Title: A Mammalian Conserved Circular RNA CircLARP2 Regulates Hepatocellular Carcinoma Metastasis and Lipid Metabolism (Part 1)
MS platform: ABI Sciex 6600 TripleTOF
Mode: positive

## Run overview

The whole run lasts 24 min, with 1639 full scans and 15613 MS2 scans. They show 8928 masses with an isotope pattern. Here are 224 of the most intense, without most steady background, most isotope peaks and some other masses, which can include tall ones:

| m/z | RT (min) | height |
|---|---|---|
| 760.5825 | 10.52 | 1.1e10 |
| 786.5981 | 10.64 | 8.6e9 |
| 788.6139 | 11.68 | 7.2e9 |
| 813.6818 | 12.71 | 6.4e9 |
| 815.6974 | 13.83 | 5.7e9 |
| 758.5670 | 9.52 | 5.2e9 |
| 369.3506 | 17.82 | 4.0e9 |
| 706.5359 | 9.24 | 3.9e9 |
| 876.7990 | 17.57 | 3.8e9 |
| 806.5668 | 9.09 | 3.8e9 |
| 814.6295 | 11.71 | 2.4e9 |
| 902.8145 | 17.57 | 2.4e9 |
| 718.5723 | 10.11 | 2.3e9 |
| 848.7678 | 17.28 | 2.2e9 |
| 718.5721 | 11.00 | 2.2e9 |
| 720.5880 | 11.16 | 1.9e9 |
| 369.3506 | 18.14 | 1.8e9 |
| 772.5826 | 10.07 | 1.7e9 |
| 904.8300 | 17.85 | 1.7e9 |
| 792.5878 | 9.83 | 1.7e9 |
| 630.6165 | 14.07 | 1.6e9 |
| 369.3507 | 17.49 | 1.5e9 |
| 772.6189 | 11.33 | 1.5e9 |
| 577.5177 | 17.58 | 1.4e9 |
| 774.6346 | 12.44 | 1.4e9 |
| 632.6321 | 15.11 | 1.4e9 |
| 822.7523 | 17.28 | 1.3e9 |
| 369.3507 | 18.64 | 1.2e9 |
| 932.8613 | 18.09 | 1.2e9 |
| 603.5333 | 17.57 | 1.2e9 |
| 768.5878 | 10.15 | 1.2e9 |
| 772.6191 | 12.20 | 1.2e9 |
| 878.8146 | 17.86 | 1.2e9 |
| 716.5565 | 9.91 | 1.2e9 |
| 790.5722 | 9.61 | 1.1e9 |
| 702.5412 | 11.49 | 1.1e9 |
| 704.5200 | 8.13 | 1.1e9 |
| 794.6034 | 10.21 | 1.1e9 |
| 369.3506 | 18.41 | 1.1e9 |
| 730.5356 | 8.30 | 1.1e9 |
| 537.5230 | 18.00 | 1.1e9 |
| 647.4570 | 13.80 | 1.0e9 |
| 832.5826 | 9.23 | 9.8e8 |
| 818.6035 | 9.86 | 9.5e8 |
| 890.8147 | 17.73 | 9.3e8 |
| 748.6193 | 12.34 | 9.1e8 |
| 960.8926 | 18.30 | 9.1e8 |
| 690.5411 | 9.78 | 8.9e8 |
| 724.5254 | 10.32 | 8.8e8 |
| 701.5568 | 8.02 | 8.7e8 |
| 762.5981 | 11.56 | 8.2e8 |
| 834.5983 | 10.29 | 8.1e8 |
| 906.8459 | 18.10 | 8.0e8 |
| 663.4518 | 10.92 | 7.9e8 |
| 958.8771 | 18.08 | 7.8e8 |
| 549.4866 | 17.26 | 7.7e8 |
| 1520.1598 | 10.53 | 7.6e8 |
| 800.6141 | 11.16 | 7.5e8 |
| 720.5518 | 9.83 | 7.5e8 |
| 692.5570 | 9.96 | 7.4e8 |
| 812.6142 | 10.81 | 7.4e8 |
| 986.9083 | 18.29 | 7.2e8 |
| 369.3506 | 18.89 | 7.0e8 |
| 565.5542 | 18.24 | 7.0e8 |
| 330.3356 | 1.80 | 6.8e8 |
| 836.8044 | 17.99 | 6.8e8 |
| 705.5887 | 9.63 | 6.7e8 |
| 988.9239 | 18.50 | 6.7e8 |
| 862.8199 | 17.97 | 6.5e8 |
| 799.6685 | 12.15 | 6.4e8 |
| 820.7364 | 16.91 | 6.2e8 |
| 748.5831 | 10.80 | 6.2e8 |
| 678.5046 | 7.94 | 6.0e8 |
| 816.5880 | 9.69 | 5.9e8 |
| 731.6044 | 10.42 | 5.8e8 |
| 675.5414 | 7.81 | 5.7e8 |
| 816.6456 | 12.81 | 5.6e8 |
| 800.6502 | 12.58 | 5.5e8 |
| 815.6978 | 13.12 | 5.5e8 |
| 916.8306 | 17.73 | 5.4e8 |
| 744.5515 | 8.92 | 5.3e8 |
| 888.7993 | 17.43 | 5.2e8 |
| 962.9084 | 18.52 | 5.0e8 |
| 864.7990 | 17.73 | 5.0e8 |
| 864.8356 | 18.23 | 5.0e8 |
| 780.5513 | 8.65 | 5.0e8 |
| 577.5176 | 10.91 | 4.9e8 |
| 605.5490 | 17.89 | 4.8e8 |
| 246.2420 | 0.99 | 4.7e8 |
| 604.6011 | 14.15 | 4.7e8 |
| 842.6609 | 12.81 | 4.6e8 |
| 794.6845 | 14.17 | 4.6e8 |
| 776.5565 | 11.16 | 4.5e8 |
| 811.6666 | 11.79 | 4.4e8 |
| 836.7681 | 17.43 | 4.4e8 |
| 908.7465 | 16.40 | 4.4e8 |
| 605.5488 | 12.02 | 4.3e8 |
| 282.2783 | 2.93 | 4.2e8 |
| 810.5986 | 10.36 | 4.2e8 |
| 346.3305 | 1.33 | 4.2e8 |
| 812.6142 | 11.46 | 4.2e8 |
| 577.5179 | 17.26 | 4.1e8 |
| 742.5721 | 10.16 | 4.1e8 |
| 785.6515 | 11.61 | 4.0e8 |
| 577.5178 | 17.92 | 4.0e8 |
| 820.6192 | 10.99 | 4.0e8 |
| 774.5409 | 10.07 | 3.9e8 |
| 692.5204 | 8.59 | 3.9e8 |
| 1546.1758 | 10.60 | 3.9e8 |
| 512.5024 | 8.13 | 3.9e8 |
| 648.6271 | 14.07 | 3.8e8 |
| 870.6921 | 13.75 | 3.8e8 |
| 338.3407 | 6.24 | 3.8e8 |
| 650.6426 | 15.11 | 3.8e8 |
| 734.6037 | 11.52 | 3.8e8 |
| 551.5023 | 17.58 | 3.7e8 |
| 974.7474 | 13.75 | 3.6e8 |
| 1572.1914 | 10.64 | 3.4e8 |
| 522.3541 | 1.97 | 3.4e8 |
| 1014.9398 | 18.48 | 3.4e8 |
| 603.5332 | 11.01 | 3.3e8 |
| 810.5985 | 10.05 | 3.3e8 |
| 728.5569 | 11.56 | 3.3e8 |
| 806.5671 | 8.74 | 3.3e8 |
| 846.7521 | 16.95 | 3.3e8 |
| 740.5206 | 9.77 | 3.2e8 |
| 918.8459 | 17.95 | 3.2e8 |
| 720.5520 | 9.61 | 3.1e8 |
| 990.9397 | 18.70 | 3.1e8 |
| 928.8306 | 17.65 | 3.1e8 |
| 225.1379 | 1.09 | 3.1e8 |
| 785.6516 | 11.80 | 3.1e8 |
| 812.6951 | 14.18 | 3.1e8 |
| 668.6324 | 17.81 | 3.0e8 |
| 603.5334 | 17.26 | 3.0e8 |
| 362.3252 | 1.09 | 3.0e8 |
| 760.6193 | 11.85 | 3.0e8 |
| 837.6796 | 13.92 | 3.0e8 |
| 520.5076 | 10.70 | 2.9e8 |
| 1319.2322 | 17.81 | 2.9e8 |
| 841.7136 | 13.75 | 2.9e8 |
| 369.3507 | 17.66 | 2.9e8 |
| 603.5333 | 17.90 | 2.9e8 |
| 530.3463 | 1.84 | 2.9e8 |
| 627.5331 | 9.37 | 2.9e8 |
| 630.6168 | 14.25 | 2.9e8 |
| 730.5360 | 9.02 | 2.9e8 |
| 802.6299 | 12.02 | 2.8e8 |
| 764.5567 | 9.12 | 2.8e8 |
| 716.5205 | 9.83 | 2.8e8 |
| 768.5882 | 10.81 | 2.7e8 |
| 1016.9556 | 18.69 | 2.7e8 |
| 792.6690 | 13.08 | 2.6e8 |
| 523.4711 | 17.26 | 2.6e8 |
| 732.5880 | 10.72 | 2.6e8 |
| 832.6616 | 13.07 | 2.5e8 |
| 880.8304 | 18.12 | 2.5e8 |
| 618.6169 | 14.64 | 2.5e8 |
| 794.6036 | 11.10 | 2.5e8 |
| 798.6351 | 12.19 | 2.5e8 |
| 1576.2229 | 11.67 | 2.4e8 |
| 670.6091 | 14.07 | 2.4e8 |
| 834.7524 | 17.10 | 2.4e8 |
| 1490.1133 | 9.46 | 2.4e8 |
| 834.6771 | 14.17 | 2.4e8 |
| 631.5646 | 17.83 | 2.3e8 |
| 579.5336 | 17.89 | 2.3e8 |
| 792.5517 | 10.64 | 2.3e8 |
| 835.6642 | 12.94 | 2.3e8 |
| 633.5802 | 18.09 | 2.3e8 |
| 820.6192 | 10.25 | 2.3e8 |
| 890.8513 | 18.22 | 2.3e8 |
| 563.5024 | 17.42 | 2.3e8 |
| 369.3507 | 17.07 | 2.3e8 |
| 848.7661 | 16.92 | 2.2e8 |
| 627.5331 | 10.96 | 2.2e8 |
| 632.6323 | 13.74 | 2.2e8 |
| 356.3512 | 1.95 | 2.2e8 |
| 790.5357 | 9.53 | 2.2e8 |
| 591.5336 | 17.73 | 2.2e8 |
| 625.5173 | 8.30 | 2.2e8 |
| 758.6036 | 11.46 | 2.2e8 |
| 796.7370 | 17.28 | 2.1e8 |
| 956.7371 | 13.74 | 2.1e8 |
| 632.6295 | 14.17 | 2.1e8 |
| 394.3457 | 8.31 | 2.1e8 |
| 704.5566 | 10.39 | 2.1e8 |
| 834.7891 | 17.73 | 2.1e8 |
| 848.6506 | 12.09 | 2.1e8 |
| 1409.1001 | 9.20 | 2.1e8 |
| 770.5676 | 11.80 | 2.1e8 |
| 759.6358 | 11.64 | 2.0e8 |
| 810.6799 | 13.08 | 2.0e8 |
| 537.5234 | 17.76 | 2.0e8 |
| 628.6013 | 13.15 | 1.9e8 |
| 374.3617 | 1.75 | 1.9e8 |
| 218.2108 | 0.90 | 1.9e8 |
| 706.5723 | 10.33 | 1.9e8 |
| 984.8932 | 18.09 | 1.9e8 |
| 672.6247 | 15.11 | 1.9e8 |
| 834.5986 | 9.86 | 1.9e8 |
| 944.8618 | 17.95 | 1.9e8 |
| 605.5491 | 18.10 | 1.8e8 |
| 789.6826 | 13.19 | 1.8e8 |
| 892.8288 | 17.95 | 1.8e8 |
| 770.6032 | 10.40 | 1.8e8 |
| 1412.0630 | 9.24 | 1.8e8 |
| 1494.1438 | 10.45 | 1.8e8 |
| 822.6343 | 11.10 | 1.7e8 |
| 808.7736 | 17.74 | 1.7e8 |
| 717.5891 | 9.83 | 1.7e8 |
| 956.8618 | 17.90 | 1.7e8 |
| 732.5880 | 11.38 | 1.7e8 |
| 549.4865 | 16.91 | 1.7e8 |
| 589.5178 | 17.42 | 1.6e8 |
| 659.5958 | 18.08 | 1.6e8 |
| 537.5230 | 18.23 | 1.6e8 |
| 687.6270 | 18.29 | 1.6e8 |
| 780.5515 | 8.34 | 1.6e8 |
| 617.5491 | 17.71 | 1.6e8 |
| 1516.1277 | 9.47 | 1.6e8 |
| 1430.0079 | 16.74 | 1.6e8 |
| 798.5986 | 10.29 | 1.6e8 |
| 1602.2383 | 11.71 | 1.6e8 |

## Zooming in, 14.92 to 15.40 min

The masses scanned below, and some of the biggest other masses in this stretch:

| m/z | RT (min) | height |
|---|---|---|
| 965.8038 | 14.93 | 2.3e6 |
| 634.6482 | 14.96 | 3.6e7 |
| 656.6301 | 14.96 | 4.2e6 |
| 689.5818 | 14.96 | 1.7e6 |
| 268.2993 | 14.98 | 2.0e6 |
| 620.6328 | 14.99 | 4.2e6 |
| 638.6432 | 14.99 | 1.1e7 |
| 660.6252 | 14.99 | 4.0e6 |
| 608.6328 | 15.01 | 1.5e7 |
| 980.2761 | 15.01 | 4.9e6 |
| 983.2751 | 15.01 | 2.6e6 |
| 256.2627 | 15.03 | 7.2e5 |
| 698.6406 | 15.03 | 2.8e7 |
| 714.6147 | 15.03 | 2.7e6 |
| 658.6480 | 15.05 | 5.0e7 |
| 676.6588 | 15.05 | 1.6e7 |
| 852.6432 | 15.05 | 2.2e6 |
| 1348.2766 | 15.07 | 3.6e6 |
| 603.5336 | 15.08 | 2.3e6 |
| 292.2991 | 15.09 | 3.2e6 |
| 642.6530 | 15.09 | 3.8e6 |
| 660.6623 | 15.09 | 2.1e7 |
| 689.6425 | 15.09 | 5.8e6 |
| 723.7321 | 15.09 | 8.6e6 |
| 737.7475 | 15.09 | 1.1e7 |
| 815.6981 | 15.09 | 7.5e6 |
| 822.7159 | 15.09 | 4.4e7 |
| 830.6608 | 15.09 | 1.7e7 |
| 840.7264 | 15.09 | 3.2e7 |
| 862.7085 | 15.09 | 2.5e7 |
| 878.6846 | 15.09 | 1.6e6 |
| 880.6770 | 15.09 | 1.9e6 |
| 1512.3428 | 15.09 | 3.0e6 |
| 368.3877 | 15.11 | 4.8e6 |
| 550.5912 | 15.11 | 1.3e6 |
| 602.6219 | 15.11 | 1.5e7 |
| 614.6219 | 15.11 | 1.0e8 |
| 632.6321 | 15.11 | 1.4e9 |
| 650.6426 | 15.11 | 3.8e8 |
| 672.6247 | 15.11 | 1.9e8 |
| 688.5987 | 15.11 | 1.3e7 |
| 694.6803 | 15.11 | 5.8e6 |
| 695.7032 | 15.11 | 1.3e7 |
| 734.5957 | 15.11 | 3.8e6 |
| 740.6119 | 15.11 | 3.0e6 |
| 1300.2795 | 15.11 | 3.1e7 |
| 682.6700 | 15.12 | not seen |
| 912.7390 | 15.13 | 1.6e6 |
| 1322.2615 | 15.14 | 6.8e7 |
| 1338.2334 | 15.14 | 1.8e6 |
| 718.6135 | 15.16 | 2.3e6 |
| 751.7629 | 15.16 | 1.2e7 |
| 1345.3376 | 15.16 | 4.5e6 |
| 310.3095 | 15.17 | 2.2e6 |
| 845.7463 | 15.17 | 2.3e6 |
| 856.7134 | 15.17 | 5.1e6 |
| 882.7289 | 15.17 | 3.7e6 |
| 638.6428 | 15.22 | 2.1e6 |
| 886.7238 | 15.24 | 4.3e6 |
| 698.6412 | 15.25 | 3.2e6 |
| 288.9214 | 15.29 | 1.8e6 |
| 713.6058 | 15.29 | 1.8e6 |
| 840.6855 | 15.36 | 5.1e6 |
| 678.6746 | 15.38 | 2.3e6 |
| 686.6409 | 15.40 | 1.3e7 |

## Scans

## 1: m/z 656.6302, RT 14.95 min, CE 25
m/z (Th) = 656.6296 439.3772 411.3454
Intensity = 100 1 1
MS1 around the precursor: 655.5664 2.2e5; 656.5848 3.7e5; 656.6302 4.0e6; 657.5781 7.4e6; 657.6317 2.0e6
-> The ion is C42H83NNaO2+. This ion alone may not settle the call.

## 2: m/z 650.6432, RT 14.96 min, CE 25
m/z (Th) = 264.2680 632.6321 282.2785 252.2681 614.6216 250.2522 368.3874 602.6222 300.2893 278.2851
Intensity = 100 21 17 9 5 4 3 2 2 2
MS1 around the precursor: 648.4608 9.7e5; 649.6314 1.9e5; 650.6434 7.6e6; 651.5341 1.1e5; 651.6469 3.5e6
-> Level 3: Cer 18:1;O2/24:0 | C42H83NO3 | [M+H]+. Double-bond positions are not determined.
Peaks: 252.2681 = C17H34N+ | 264.2680 = C18H34N+ | 282.2785 = C18H36NO+

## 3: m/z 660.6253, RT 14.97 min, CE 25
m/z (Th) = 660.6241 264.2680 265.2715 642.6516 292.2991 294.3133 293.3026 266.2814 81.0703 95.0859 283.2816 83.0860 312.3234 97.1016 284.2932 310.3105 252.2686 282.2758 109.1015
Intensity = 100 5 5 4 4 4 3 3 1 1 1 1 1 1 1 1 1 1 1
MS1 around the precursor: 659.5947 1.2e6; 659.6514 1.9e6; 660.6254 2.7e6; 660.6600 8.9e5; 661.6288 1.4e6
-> The ion is C41H83NNaO3+. This ion alone may not settle the call.

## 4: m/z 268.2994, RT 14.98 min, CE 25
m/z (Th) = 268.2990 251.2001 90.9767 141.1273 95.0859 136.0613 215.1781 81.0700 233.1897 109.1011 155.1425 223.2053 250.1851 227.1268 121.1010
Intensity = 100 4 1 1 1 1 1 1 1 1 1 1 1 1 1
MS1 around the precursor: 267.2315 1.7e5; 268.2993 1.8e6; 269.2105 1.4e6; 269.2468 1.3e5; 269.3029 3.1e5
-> Not annotated.

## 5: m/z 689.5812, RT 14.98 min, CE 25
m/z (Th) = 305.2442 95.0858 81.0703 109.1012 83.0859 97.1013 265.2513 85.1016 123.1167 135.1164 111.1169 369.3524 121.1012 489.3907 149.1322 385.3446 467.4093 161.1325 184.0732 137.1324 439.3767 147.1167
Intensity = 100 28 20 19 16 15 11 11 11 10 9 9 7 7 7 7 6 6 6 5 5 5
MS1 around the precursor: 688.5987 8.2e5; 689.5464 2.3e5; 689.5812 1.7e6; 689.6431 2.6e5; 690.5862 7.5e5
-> Best ion formula, uncertain: C45H78NaO3+. (p = 0.52).
Peaks: 81.0703 = C6H9+ | 83.0859 = C6H11+ | 85.1016 = C6H13+ | 95.0858 = C7H11+ | 97.1013 = C7H13+ | 109.1012 = C8H13+ | 111.1169 = C8H15+ | 121.1012 = C9H13+ | 123.1167 = C9H15+ | 135.1164 = C10H15+ | 137.1324 = C10H17+ | 147.1167 = C11H15+ | 149.1322 = C11H17+ | 161.1325 = C12H17+ | 265.2513 = C16H34NaO+ | 369.3524 = C27H45+ | 385.3446 = C25H46NaO+
Possible structures for C45H78O3 [M+Na]+ (probability): CCCCCCCCC=CCCCCCCCC(=O)OC1CC(O)CC2=CCC3C4CCC(C(C)CCCC(C)C)C4(C)CCC3C21C, p=0.08 | CCCCCCCCC=CCCCCCCCC(=O)OOC1CCC2(C)C(=CCC3C2CCC2(C)C(C(C)CCCC(C)C)CCC32)C1 (in silico), p=0.08 | something else, p=0.84

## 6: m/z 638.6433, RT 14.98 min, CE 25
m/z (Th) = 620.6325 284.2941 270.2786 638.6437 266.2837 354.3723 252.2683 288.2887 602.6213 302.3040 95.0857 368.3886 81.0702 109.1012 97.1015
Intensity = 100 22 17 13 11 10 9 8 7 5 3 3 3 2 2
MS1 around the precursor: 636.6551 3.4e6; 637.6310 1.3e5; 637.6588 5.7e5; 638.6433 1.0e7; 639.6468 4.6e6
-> Likely the lipid Cer 41:0;O2 (C41H83NO3, [M+H]+). (p = 0.81).
Peaks: 252.2683 = C17H34N+ | 266.2837 = C18H36N+ | 270.2786 = C17H36NO+ | 284.2941 = C18H38NO+ | 354.3723 = C23H48NO+ | 620.6325 = C41H82NO2+ loss of H2O | 638.6437 = precursor

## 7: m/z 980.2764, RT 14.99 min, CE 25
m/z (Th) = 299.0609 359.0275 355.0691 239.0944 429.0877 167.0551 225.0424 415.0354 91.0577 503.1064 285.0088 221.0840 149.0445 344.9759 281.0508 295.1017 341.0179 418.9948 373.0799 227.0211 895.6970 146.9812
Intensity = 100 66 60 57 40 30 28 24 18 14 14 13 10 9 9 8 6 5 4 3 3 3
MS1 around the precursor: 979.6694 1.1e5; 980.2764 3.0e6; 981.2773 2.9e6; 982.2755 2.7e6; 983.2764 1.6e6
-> Reads as siloxane background ion. (p = 0.95)

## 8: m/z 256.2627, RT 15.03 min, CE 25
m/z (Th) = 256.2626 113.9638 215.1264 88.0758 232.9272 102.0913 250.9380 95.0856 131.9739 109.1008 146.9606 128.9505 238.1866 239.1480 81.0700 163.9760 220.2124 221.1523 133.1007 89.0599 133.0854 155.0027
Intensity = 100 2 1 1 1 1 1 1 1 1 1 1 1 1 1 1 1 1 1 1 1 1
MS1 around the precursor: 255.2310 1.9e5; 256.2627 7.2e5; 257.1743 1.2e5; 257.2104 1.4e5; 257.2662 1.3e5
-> Ion C16H34NO+, likely [M+H]+ of C16H33NO; structure open.

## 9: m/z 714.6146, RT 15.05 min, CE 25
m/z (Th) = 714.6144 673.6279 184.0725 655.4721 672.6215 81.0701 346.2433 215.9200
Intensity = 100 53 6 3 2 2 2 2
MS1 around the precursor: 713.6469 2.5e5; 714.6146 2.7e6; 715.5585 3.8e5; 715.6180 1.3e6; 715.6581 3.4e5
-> The ion is C44H85KNO3+. This ion alone may not settle the call.

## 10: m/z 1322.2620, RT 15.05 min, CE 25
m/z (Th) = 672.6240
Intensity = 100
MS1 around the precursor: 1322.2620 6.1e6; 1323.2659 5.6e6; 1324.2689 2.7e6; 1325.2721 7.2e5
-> Appears at about the same time as scan 2, and the two masses fit one molecule, C42H83NO3, as [M+H]+ there and [2M+Na]+ here. So this ion is probably C84H166N2NaO6+.

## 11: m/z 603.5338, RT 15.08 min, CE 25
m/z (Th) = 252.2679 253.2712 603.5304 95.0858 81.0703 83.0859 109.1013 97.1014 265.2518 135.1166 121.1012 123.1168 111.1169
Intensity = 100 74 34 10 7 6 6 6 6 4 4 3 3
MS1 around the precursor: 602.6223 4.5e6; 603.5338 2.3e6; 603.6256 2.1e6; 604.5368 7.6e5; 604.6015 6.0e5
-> Best ion formula, uncertain: C39H71O4+. This spectrum alone may not be enough to confirm it. Much of the strong signal is not assigned to this ion.

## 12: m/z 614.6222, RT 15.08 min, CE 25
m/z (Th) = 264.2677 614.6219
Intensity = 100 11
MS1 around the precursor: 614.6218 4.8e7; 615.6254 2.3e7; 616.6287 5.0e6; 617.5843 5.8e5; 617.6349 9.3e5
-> Elutes with scan 2, and the two masses fit one molecule, C42H83NO3, as [M+H]+ there and [M+H-2H2O]+ here. Likely the lipid Cer 42:1;O2 (C42H83NO3, [M+H-2H2O]+). (p = 0.88).
Peaks: 264.2677 = C18H34N+ | 614.6219 = precursor

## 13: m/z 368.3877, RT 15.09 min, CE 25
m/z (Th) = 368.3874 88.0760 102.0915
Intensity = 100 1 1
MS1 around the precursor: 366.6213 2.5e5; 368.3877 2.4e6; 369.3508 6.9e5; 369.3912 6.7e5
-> Ion C24H50NO+, likely [M+H]+ of C24H49NO; structure open. (p = 0.98).
Peaks: 88.0760 = C4H10NO+ | 102.0915 = C5H12NO+ | 368.3874 = precursor
Possible structures for C24H49NO [M+H]+ (probability): tetracosanamide, CCCCCCCCCCCCCCCCCCCCCCCC(N)=O, p=0.07 | 4-icosylmorpholine, CCCCCCCCCCCCCCCCCCCCN1CCOCC1, p=0.05 | something else, p=0.88

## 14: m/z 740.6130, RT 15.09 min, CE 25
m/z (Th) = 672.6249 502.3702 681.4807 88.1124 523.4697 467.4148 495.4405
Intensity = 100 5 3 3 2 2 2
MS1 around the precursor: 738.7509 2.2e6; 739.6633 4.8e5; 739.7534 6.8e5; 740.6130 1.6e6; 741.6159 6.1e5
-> Candidate ion formulas, none certain: C42H82N3O7+ 0.28.

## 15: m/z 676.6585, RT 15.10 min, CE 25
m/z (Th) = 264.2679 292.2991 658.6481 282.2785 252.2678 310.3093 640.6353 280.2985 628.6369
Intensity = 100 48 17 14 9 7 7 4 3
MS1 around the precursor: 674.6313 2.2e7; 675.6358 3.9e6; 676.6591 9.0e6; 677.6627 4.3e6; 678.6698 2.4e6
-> Appears at about the same time as scan 9, and together they fit one molecule, C44H85NO3, as [M+K]+ there and [M+H]+ here. Cer 44:2;O2, C44H85NO3, [M+H]+; ceramide by its class-specific fragments.
Peaks: 252.2678 = C17H34N+ | 264.2679 = C18H34N+ | 282.2785 = C18H36NO+ | 292.2991 = C20H38N+ | 658.6481 = C44H84NO2+ loss of H2O

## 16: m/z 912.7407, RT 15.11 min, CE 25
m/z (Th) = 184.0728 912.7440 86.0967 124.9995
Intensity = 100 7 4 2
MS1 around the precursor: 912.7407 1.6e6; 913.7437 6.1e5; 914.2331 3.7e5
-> Best ion formula, uncertain: C53H103NO8P+.
Peaks: 184.0728 = C5H15NO4P+ | 912.7440 = precursor

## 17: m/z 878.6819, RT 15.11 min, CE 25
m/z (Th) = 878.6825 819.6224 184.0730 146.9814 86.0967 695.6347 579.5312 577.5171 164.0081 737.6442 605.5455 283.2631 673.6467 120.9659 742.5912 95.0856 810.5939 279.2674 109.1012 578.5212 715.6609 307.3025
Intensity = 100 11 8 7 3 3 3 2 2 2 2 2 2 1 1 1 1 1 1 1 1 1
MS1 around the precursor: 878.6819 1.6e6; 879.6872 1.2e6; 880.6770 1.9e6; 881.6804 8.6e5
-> Low-mass fragments fit 109.1012 C8H13+, 95.0856 C7H11+, 86.0967 C5H12N+.

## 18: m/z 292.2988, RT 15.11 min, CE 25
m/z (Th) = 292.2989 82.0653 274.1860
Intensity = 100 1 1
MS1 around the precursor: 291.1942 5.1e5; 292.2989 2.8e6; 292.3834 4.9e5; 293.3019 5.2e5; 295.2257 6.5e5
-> Best ion formula, uncertain: C20H38N+. (p = 0.55).
Peaks: 82.0653 = C5H8N+ | 292.2989 = precursor

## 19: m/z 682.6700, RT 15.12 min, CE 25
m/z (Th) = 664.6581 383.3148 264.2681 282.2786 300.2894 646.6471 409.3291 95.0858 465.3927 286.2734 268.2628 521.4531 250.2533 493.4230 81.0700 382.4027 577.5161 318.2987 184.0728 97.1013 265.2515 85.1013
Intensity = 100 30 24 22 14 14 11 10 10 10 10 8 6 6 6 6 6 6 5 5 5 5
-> The ion is C43H88NO4+.

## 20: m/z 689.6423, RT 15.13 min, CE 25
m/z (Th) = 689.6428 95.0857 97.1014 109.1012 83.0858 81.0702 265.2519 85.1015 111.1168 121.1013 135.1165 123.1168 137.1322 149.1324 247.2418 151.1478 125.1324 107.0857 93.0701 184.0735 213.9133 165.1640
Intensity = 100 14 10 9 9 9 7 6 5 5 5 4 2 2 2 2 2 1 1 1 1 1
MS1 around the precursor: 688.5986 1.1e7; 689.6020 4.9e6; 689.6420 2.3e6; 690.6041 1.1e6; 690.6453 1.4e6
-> Ion C45H85O4+, likely [M+H-H2O]+ of C45H86O5; structure open. (p = 0.87) The spectrum may be mixed.
Peaks: 81.0702 = C6H9+ | 83.0858 = C6H11+ | 85.1015 = C6H13+ | 93.0701 = C7H9+ | 95.0857 = C7H11+ | 97.1014 = C7H13+ | 107.0857 = C8H11+ | 109.1012 = C8H13+ | 111.1168 = C8H15+ | 121.1013 = C9H13+ | 123.1168 = C9H15+ | 125.1324 = C9H17+ | 135.1165 = C10H15+ | 137.1322 = C10H17+ | 149.1324 = C11H17+ | 151.1478 = C11H19+ | 165.1640 = C12H21+ | 247.2418 = C18H31+ | 265.2519 = C18H33O+ | 689.6428 = precursor

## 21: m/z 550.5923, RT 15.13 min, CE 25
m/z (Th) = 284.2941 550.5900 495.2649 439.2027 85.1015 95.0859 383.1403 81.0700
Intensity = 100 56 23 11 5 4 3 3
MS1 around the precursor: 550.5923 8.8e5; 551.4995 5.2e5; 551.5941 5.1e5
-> Candidate ion formulas, none certain: C37H76NO+ 0.42.

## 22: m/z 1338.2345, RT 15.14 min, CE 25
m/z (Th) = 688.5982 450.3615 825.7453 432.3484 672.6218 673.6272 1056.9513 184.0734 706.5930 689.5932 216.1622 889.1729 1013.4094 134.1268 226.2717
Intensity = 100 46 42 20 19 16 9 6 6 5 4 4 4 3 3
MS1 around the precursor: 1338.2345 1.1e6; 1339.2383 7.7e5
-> Comes out with scan 2, and together they fit one molecule, C42H83NO3, as [M+H]+ there and [2M+K]+ here. That would make the ion C84H166KN2O6+.

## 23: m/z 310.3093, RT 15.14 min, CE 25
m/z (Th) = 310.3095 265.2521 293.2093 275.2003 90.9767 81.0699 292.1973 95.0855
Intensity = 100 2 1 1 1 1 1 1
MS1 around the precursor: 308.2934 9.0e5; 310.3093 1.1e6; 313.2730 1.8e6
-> Best ion formula, uncertain: C20H40NO+. A better scan would help confirm this. (p = 0.74).
Peaks: 81.0699 = C6H9+ | 95.0855 = C7H11+ | 265.2521 = C18H33O+ loss of C2H7N | 310.3095 = precursor

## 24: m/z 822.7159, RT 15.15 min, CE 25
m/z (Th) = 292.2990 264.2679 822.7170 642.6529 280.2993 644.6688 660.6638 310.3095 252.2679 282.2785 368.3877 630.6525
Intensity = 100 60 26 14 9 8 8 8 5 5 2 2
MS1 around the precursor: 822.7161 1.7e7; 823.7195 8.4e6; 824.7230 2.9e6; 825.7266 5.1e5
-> The ion is C50H96NO7+.

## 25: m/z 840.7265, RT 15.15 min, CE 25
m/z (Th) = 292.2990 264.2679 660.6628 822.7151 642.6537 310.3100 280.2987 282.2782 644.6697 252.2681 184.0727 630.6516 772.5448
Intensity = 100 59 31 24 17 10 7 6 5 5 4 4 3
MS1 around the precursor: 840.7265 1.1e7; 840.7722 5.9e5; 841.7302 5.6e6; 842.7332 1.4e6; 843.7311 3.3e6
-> [M+H]+ of HexCer 44:1;O2, C50H97NO8 (rule-based lipid annotation).
Peaks: 252.2681 = C17H34N+ | 264.2679 = C18H34N+ | 310.3100 = C20H40NO+ | 642.6537 = C44H84NO+ | 644.6697 = C44H86NO+

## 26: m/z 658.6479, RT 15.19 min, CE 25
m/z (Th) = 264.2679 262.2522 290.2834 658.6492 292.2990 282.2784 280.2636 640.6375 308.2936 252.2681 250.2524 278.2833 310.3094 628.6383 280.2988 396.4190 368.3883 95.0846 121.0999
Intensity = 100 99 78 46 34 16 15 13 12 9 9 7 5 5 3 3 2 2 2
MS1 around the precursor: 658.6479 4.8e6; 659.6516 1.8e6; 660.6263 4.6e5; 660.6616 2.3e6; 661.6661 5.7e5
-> Comes out with scan 15, and the two masses fit one molecule, C44H85NO3, as [M+H]+ there and [M+H-H2O]+ here. That would make the ion C44H84NO2+.
Peaks: 250.2524 = C17H32N+ | 252.2681 = C17H34N+ | 262.2522 = C18H32N+ | 264.2679 = C18H34N+ | 280.2636 = C18H34NO+ | 282.2784 = C18H36NO+ | 290.2834 = C20H36N+ | 628.6383 = C43H82NO+ loss of CH2O | 640.6375 = C44H82NO+ loss of H2O | 658.6492 = precursor

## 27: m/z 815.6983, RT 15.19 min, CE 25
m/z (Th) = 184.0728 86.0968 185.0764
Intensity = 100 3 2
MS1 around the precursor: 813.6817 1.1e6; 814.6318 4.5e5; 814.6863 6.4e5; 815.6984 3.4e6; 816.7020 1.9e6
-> Ion C47H96N2O6P+, likely [M+H]+ of C47H95N2O6P; structure open. (p = 0.95).
Peaks: 184.0728 = C5H15NO4P+

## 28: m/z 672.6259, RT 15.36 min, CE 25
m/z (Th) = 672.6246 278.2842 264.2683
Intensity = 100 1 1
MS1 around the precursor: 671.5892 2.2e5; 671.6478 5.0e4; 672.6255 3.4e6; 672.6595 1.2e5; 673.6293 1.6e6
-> This mass peaks at the same time as that of scan 2, and the two masses fit one molecule, C42H83NO3, as [M+H]+ there and [M+Na]+ here. Tentatively the lipid Cer 42:1;O2 (C42H83NO3, [M+Na]+). This ion alone may not settle the call. (p = 0.58).
Peaks: 264.2683 = C18H34N+ | 278.2842 = C19H36N+ | 672.6246 = precursor

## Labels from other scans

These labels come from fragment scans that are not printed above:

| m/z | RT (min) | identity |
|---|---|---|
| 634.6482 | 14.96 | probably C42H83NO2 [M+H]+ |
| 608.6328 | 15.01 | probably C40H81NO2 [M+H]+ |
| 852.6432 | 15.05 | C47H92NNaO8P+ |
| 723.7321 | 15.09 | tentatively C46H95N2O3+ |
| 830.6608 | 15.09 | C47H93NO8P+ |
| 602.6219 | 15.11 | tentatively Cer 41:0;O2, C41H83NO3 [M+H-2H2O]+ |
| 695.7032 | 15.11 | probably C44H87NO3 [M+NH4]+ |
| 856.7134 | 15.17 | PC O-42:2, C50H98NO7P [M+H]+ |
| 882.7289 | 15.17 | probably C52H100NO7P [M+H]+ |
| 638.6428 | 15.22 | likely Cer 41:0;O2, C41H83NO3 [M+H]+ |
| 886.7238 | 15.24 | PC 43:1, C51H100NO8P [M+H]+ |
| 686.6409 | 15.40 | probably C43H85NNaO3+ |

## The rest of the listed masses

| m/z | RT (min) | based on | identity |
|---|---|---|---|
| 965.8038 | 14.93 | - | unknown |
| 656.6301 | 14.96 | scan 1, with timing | probably [M+Na]+ of the molecule that gives 634.6482 (C42H83NO2) |
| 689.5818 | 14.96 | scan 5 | tentatively C45H78NaO3+ |
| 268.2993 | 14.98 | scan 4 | unknown |
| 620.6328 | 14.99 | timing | probably [M+H-H2O]+ of the molecule that gives 638.6432 (likely Cer 41:0;O2) |
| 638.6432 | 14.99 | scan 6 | likely Cer 41:0;O2, C41H83NO3 [M+H]+ |
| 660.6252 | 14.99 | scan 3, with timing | probably [M+Na]+ of the molecule that gives 638.6432 (likely Cer 41:0;O2) |
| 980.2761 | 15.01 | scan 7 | probably a siloxane background ion |
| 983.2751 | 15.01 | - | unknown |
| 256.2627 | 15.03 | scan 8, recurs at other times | probably C16H33NO [M+H]+ (perhaps background, or a peak's tail) |
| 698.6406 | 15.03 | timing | probably [M+Na]+ of the molecule that gives 676.6588 (Cer 44:2;O2) |
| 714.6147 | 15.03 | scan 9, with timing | probably [M+K]+ of the molecule that gives 676.6588 (Cer 44:2;O2) |
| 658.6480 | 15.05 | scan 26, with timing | probably [M+H-H2O]+ of the molecule that gives 676.6588 (Cer 44:2;O2) |
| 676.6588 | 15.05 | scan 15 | Cer 44:2;O2, C44H85NO3 [M+H]+ |
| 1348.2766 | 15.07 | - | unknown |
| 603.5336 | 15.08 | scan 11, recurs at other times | tentatively C39H71O4+ (the spectrum may be mixed) (perhaps background, or a peak's tail) |
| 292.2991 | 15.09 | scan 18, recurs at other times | tentatively C20H38N+ (perhaps background, or a peak's tail) |
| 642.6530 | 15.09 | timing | probably an in-source fragment of the molecule that gives 840.7264 (HexCer 44:1;O2) |
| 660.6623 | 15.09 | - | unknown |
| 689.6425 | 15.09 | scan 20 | probably C45H86O5 [M+H-H2O]+ (the spectrum may be mixed) |
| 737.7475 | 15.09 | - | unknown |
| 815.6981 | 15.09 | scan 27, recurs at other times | probably C47H95N2O6P [M+H]+ (perhaps background, or a peak's tail) |
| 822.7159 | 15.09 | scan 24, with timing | probably [M+H-H2O]+ of the molecule that gives 840.7264 (HexCer 44:1;O2) |
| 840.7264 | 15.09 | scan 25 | HexCer 44:1;O2, C50H97NO8 [M+H]+ |
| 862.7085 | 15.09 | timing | probably [M+Na]+ of the molecule that gives 840.7264 (HexCer 44:1;O2) |
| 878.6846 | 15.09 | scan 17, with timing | probably [M+K]+ of the molecule that gives 840.7264 (HexCer 44:1;O2) |
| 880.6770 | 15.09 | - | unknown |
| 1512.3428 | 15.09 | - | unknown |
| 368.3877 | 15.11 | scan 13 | probably C24H49NO [M+H]+ |
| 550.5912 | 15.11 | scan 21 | unknown |
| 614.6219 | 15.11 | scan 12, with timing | probably [M+H-2H2O]+ of the molecule that gives 650.6426 (Cer 18:1;O2/24:0) |
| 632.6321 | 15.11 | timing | probably [M+H-H2O]+ of the molecule that gives 650.6426 (Cer 18:1;O2/24:0) |
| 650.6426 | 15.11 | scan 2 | Cer 18:1;O2/24:0, C42H83NO3 [M+H]+ |
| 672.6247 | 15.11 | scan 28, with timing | probably [M+Na]+ of the molecule that gives 650.6426 (Cer 18:1;O2/24:0) |
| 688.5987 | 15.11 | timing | probably [M+K]+ of the molecule that gives 650.6426 (Cer 18:1;O2/24:0) |
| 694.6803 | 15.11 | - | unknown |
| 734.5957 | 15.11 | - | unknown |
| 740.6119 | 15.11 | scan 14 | unknown |
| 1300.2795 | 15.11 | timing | probably [2M+H]+ of the molecule that gives 650.6426 (Cer 18:1;O2/24:0) |
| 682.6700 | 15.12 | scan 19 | probably C43H88NO4+ (not in the survey scan, so doubtful) |
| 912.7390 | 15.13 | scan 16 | tentatively C53H103NO8P+ |
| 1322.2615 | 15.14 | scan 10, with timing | probably [2M+Na]+ of the molecule that gives 650.6426 (Cer 18:1;O2/24:0) |
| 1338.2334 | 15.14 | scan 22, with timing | probably [2M+K]+ of the molecule that gives 650.6426 (Cer 18:1;O2/24:0) |
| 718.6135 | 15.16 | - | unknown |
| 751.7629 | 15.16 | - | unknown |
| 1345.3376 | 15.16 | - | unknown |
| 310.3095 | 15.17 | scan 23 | tentatively C20H40NO+ |
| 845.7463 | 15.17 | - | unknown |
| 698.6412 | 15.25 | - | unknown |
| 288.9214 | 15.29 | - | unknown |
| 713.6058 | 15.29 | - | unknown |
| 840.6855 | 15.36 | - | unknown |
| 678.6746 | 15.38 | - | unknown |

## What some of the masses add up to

- At 14.96 min, 2 masses probably come from one molecule, C42H83NO2: 634.6482 [M+H]+ and 656.6301 [M+Na]+.
- At 14.99 min, 3 masses probably come from one molecule, likely Cer 41:0;O2 (C41H83NO3): 638.6432 [M+H]+, 660.6252 [M+Na]+ and 620.6328 [M+H-H2O]+.
- At 15.05 min, 4 masses probably come from one molecule, Cer 44:2;O2 (C44H85NO3): 676.6588 [M+H]+, 698.6406 [M+Na]+, 714.6147 [M+K]+ and 658.6480 [M+H-H2O]+.
- At 15.09 min, 5 masses probably come from one molecule, HexCer 44:1;O2 (C50H97NO8): 840.7264 [M+H]+, 862.7085 [M+Na]+, 878.6846 [M+K]+, 822.7159 [M+H-H2O]+ and 642.6530 fragment.
- At 15.11 min, 8 masses probably come from one molecule, Cer 18:1;O2/24:0 (C42H83NO3): 650.6426 [M+H]+, 672.6247 [M+Na]+, 688.5987 [M+K]+, 632.6321 [M+H-H2O]+, 614.6219 [M+H-2H2O]+, 1300.2795 [2M+H]+, 1322.2615 [2M+Na]+ and 1338.2334 [2M+K]+.